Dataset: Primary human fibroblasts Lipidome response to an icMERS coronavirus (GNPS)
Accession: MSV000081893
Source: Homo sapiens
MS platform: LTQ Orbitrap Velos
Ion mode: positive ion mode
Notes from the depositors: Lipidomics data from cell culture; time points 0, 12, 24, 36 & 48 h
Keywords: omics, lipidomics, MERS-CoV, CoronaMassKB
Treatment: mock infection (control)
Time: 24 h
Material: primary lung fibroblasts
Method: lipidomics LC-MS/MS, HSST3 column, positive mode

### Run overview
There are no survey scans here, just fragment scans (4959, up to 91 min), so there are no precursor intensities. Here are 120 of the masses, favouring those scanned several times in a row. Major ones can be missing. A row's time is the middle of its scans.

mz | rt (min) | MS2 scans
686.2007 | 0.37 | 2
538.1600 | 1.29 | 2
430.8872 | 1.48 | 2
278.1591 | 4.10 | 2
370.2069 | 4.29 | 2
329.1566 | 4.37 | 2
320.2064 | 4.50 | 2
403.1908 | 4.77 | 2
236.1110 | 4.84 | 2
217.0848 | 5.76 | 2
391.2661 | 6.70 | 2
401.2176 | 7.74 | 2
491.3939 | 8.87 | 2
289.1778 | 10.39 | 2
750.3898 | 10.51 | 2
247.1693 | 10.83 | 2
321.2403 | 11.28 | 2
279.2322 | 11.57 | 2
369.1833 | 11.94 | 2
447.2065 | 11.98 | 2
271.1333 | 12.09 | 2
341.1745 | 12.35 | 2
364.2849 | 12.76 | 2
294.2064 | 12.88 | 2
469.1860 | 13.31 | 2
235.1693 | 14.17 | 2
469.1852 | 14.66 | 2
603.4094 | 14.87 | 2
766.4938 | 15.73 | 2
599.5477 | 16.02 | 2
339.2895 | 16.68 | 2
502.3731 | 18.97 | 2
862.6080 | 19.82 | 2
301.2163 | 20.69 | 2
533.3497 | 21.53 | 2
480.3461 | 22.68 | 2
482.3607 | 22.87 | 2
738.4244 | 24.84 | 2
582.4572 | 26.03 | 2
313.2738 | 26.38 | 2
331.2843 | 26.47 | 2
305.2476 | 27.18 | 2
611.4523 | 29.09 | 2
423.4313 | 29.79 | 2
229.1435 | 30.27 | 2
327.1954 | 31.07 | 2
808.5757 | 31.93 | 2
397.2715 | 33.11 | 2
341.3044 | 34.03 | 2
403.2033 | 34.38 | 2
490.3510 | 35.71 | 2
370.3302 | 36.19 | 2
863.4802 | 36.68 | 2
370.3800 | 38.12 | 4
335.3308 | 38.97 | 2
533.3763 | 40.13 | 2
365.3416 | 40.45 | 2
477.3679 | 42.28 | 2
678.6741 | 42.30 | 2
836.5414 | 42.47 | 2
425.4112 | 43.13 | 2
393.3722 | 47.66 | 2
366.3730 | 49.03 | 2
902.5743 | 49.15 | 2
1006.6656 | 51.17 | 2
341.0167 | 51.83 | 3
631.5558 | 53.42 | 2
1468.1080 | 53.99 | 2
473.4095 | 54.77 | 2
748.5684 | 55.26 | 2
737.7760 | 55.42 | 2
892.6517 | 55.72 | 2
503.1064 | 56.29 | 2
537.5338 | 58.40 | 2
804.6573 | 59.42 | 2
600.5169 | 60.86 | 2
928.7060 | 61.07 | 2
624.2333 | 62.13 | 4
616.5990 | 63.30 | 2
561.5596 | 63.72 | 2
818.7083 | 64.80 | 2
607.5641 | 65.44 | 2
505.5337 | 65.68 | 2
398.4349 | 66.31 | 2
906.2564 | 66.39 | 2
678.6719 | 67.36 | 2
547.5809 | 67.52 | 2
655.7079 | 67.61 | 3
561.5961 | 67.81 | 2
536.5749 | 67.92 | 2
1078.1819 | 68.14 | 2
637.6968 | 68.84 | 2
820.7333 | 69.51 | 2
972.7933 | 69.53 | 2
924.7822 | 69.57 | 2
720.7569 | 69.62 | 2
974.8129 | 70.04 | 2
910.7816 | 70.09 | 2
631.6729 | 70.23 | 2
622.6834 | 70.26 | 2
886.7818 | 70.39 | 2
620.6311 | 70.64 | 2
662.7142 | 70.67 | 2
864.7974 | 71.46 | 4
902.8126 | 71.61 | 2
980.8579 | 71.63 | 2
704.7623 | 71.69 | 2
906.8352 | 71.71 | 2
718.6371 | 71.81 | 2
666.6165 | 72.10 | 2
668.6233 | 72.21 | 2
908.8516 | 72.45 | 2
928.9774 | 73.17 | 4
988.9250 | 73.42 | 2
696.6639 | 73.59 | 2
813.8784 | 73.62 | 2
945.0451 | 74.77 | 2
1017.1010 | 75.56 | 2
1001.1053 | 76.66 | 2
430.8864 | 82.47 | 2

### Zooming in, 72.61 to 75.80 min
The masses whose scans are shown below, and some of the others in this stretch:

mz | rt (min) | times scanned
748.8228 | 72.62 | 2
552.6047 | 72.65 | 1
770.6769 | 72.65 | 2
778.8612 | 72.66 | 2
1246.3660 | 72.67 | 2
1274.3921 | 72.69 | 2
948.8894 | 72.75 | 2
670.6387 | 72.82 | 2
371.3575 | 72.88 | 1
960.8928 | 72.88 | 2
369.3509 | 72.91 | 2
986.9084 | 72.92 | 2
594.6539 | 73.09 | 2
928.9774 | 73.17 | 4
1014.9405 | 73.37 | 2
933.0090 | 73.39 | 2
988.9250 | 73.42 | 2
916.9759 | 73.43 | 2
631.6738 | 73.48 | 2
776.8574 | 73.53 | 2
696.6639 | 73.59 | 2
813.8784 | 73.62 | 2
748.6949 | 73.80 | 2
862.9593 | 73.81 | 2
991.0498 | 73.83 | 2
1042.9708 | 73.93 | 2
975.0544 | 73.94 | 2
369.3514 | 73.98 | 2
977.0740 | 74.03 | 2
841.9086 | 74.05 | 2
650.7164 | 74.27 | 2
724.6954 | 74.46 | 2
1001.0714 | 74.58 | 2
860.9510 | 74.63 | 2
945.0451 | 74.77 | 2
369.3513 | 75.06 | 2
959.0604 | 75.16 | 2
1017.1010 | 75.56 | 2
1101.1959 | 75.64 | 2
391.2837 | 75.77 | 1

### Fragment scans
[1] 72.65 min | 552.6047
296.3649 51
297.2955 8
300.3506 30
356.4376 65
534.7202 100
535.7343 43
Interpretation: Composition C37H78NO+; not identified further. A better scan would help confirm this.

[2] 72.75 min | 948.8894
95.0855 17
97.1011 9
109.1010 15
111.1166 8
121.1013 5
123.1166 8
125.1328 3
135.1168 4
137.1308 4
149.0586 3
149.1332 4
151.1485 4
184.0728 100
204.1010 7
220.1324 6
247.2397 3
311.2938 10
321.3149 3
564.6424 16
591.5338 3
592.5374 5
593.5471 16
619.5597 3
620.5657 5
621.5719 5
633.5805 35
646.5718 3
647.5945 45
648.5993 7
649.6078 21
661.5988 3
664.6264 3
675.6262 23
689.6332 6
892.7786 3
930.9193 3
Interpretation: Level 3: TG 57:1 | C60H114O6 | [M+NH4]+. Sum composition; the individual chains are not resolved.
Peaks: 95.0855 C7H11+; 97.1011 C7H13+; 109.1010 C8H13+; 111.1166 C8H15+; 121.1013 C9H13+; 123.1166 C9H15+; 135.1168 C10H15+; 149.1332 C11H17+; 151.1485 C11H19+; 204.1010 C12H14NO2+; 220.1324 C13H18NO2+; 311.2938 C20H39O2+; 564.6424 C39H82N+; 593.5471 C38H73O4+; 620.5657 C39H74NO4+; 633.5805 C41H77O4+; 647.5945 C42H79O4+; 649.6078 C42H81O4+; 675.6262 C44H83O4+

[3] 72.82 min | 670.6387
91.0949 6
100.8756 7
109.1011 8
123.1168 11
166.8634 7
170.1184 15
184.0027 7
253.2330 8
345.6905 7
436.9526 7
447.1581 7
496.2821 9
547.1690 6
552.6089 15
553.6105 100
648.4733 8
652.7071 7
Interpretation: Ion formula probably C45H82NO2+. What was isolated is the M+2 isotope of that ion.

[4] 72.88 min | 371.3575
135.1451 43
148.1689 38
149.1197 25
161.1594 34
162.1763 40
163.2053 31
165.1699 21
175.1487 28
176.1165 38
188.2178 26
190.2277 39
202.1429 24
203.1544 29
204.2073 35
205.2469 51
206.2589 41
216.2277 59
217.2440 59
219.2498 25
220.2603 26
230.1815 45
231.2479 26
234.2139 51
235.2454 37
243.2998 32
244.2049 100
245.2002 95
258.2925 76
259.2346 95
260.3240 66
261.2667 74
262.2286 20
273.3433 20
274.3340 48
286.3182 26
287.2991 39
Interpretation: Ion formula probably C27H45+. What was isolated is the M+2 isotope of that ion.

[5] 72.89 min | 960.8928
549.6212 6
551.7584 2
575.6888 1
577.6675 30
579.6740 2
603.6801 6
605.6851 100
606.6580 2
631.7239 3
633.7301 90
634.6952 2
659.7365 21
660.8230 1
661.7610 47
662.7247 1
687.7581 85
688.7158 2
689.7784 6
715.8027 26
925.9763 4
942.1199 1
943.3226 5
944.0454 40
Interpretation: Ion formula probably C61H118NO6+.
Peaks: 577.6675 C41H85+; 603.6801 C43H87+; 633.7301 C45H93+; 659.7365 C47H95+; 661.7610 C47H97+; 715.8027 C51H103+

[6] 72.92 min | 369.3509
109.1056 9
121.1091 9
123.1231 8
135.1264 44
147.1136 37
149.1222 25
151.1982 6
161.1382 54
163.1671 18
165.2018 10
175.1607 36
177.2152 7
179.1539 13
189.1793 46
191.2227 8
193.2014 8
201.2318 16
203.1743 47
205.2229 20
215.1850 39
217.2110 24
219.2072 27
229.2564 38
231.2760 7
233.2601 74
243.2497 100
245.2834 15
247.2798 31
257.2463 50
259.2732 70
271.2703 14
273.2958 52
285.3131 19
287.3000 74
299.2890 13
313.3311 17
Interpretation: Composition C27H45+; not identified further. A better scan would help confirm this. Much of the strong signal is not assigned to this ion.

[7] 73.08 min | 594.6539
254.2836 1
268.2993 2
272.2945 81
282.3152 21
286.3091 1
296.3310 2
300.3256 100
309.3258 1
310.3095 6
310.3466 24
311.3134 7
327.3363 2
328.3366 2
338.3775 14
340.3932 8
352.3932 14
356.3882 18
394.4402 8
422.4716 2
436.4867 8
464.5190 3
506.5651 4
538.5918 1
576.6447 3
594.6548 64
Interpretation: Composition C40H84NO+; not identified further. Class: Organonitrogen compounds.
Peaks: 272.2945 C17H38NO+; 282.3152 C19H40N+; 300.3256 C19H42NO+; 310.3466 C21H44N+; 338.3775 C23H48N+; 340.3932 C23H50N+; 352.3932 C24H50N+; 356.3882 C23H50NO+; 394.4402 C27H56N+; 436.4867 C30H62N+ (C10H22O lost); 506.5651 C35H72N+ (C5H12O lost); 594.6548 C40H84NO+ precursor

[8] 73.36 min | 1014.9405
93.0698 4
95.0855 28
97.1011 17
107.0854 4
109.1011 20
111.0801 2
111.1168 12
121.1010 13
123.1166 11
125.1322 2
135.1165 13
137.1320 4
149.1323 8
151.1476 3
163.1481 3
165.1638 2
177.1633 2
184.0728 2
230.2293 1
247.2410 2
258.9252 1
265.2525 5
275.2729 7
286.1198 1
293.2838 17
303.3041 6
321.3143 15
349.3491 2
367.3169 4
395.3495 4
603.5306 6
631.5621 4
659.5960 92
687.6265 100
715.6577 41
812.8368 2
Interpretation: triacylglycerol; TG 62:3; C65H120O6; [M+NH4]+. Sum composition; the individual chains are not resolved.
Peaks: 95.0855 C7H11+; 97.1011 C7H13+; 107.0854 C8H11+; 109.1011 C8H13+; 111.1168 C8H15+; 121.1010 C9H13+; 123.1166 C9H15+; 135.1165 C10H15+; 137.1320 C10H17+; 149.1323 C11H17+; 265.2525 C18H33O+; 275.2729 C20H35+; 293.2838 C20H37O+; 303.3041 C22H39+; 321.3143 C22H41O+; 367.3169 C23H43O3+; 395.3495 C25H47O3+; 603.5306 C39H71O4+; 659.5960 C43H79O4+; 687.6265 C45H83O4+; 715.6577 C47H87O4+

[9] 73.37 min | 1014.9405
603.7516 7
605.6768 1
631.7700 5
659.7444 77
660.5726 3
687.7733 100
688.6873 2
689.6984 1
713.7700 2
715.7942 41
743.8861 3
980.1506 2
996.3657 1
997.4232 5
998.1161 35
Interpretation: Composition C65H124NO6+; not identified further. Class: Glycerolipids.
Peaks: 659.7444 C47H95+; 687.7733 C49H99+

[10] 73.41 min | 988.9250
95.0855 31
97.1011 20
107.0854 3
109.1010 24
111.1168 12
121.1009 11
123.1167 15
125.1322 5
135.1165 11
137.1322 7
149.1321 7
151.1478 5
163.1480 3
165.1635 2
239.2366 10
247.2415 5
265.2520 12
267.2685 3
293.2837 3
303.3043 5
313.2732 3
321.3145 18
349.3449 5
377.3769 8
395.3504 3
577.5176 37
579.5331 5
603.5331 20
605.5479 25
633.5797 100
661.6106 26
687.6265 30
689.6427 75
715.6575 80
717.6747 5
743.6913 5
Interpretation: Level 3: TG 60:2 | C63H118O6 | [M+NH4]+. Only the total of carbons and double bonds is known.
Peaks: 95.0855 C7H11+; 97.1011 C7H13+; 109.1010 C8H13+; 111.1168 C8H15+; 121.1009 C9H13+; 123.1167 C9H15+; 125.1322 C9H17+; 135.1165 C10H15+; 137.1322 C10H17+; 149.1321 C11H17+; 151.1478 C11H19+; 239.2366 C16H31O+; 247.2415 C18H31+; 265.2520 C18H33O+; 303.3043 C22H39+; 321.3145 C22H41O+; 349.3449 C24H45O+; 377.3769 C26H49O+; 577.5176 C37H69O4+; 579.5331 C37H71O4+; 603.5331 C39H71O4+; 605.5479 C39H73O4+; 633.5797 C41H77O4+; 661.6106 C43H81O4+; 687.6265 C45H83O4+; 689.6427 C45H85O4+; 715.6575 C47H87O4+; 717.6747 C47H89O4+; 743.6913 C49H91O4+

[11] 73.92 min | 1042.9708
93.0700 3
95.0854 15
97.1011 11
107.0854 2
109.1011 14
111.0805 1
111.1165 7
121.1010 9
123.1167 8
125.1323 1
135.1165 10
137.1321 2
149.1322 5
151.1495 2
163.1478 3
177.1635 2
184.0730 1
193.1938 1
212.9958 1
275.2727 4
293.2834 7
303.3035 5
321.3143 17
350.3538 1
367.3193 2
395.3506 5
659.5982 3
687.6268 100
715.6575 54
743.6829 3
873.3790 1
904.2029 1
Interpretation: Likely formula C67H124O6 ([M+NH4]+, ion C67H128NO6+). Class: Glycerolipids.
Peaks: 95.0854 C7H11+; 97.1011 C7H13+; 109.1011 C8H13+; 111.1165 C8H15+; 121.1010 C9H13+; 123.1167 C9H15+; 135.1165 C10H15+; 149.1322 C11H17+; 293.2834 C20H37O+; 303.3035 C22H39+; 321.3143 C22H41O+; 395.3506 C25H47O3+; 687.6268 C45H83O4+; 715.6575 C47H87O4+

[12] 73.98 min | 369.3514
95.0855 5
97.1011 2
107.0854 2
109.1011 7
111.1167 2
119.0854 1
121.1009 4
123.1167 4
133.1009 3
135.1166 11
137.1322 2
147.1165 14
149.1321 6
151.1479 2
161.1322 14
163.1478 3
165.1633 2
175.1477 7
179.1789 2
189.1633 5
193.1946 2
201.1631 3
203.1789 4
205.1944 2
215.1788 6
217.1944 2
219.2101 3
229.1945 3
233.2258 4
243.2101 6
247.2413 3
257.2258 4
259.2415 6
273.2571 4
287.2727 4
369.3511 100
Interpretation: Composition C27H45+; not identified further. Class: Steroids and steroid derivatives.
Peaks: 95.0855 C7H11+; 97.1011 C7H13+; 107.0854 C8H11+; 109.1011 C8H13+; 111.1167 C8H15+; 119.0854 C9H11+; 121.1009 C9H13+; 123.1167 C9H15+; 133.1009 C10H13+; 135.1166 C10H15+; 137.1322 C10H17+; 147.1165 C11H15+; 149.1321 C11H17+; 151.1479 C11H19+; 161.1322 C12H17+; 163.1478 C12H19+; 165.1633 C12H21+; 175.1477 C13H19+ (C14H26 lost); 179.1789 C13H23+ (C14H22 lost); 189.1633 C14H21+ (C13H24 lost); 193.1946 C14H25+ (C13H20 lost); 201.1631 C15H21+ (C12H24 lost); 203.1789 C15H23+ (C12H22 lost); 205.1944 C15H25+ (C12H20 lost); 215.1788 C16H23+ (C11H22 lost); 217.1944 C16H25+ (C11H20 lost); 219.2101 C16H27+ (C11H18 lost); 229.1945 C17H25+ (C10H20 lost); 233.2258 C17H29+ (C10H16 lost); 243.2101 C18H27+ (C9H18 lost); 247.2413 C18H31+ (C9H14 lost); 257.2258 C19H29+ (C8H16 lost); 259.2415 C19H31+ (C8H14 lost); 273.2571 C20H33+ (C7H12 lost); 287.2727 C21H35+ (C6H10 lost); 369.3511 C27H45+ precursor

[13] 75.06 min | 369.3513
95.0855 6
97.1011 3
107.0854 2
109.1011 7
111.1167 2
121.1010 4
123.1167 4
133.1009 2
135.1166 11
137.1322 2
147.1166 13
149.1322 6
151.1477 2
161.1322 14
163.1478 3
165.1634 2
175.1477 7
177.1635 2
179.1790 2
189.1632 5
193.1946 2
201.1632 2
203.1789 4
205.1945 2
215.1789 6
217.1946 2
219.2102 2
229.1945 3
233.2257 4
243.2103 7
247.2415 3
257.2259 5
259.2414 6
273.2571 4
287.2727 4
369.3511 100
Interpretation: Composition C27H45+; not identified further. Class: Steroids and steroid derivatives.
Peaks: 95.0855 C7H11+; 97.1011 C7H13+; 107.0854 C8H11+; 109.1011 C8H13+; 111.1167 C8H15+; 121.1010 C9H13+; 123.1167 C9H15+; 133.1009 C10H13+; 135.1166 C10H15+; 137.1322 C10H17+; 147.1166 C11H15+; 149.1322 C11H17+; 151.1477 C11H19+; 161.1322 C12H17+; 163.1478 C12H19+; 165.1634 C12H21+; 175.1477 C13H19+ (C14H26 lost); 177.1635 C13H21+ (C14H24 lost); 179.1790 C13H23+ (C14H22 lost); 189.1632 C14H21+ (C13H24 lost); 193.1946 C14H25+ (C13H20 lost); 201.1632 C15H21+ (C12H24 lost); 203.1789 C15H23+ (C12H22 lost); 205.1945 C15H25+ (C12H20 lost); 215.1789 C16H23+ (C11H22 lost); 217.1946 C16H25+ (C11H20 lost); 219.2102 C16H27+ (C11H18 lost); 229.1945 C17H25+ (C10H20 lost); 233.2257 C17H29+ (C10H16 lost); 243.2103 C18H27+ (C9H18 lost); 247.2415 C18H31+ (C9H14 lost); 257.2259 C19H29+ (C8H16 lost); 259.2414 C19H31+ (C8H14 lost); 273.2571 C20H33+ (C7H12 lost); 287.2727 C21H35+ (C6H10 lost); 369.3511 C27H45+ precursor

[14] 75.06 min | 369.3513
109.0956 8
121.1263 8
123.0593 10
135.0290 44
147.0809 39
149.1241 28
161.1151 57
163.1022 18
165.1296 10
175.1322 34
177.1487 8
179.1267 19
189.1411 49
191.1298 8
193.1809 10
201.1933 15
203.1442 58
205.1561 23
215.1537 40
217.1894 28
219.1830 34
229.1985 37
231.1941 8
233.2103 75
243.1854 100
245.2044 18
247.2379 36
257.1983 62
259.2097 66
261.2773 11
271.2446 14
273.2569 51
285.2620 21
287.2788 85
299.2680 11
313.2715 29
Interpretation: Composition C27H45+; not identified further. A better scan would help confirm this. Much of the strong signal is not assigned to this ion.

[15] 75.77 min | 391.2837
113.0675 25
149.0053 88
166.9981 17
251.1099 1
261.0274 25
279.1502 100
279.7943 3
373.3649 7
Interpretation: Composition C24H39O4+; not identified further. A better scan would help confirm this. Much of the strong signal is not assigned to this ion.

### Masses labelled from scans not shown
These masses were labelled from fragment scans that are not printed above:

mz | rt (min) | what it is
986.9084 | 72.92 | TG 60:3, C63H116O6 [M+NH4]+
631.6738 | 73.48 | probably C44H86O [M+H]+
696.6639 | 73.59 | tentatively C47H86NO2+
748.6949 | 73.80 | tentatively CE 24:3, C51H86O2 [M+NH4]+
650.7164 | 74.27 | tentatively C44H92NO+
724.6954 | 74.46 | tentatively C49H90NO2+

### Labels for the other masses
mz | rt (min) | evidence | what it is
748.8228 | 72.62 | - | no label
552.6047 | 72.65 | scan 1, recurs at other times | probably C37H78NO+ (perhaps background, or a peak's tail)
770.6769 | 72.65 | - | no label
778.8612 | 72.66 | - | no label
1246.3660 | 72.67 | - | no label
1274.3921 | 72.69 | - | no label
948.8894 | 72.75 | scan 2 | TG 57:1, C60H114O6 [M+NH4]+
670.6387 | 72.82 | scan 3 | perhaps an isotope peak of C45H82NO2+
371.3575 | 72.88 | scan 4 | perhaps an isotope peak of C27H45+
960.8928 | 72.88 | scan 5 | tentatively C61H118NO6+
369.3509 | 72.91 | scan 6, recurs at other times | probably C27H45+ (the spectrum may be mixed) (perhaps background, or a peak's tail)
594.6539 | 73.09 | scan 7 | C40H84NO+
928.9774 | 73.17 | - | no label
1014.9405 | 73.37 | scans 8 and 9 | TG 62:3, C65H120O6 [M+NH4]+
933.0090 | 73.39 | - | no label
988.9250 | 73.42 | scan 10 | TG 60:2, C63H118O6 [M+NH4]+
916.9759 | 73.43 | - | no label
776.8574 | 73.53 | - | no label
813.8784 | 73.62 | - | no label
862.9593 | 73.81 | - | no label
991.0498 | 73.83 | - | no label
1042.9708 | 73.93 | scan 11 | probably C67H124O6 [M+NH4]+
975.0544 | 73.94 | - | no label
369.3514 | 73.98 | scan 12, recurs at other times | C27H45+ (perhaps background, or a peak's tail)
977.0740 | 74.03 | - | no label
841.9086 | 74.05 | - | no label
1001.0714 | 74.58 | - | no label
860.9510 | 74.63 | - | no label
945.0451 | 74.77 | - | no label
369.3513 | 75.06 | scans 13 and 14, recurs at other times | C27H45+ (perhaps background, or a peak's tail)
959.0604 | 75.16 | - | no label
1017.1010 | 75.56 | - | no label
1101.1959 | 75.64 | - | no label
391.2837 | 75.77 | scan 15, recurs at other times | probably C24H39O4+ (the spectrum may be mixed) (perhaps background, or a peak's tail)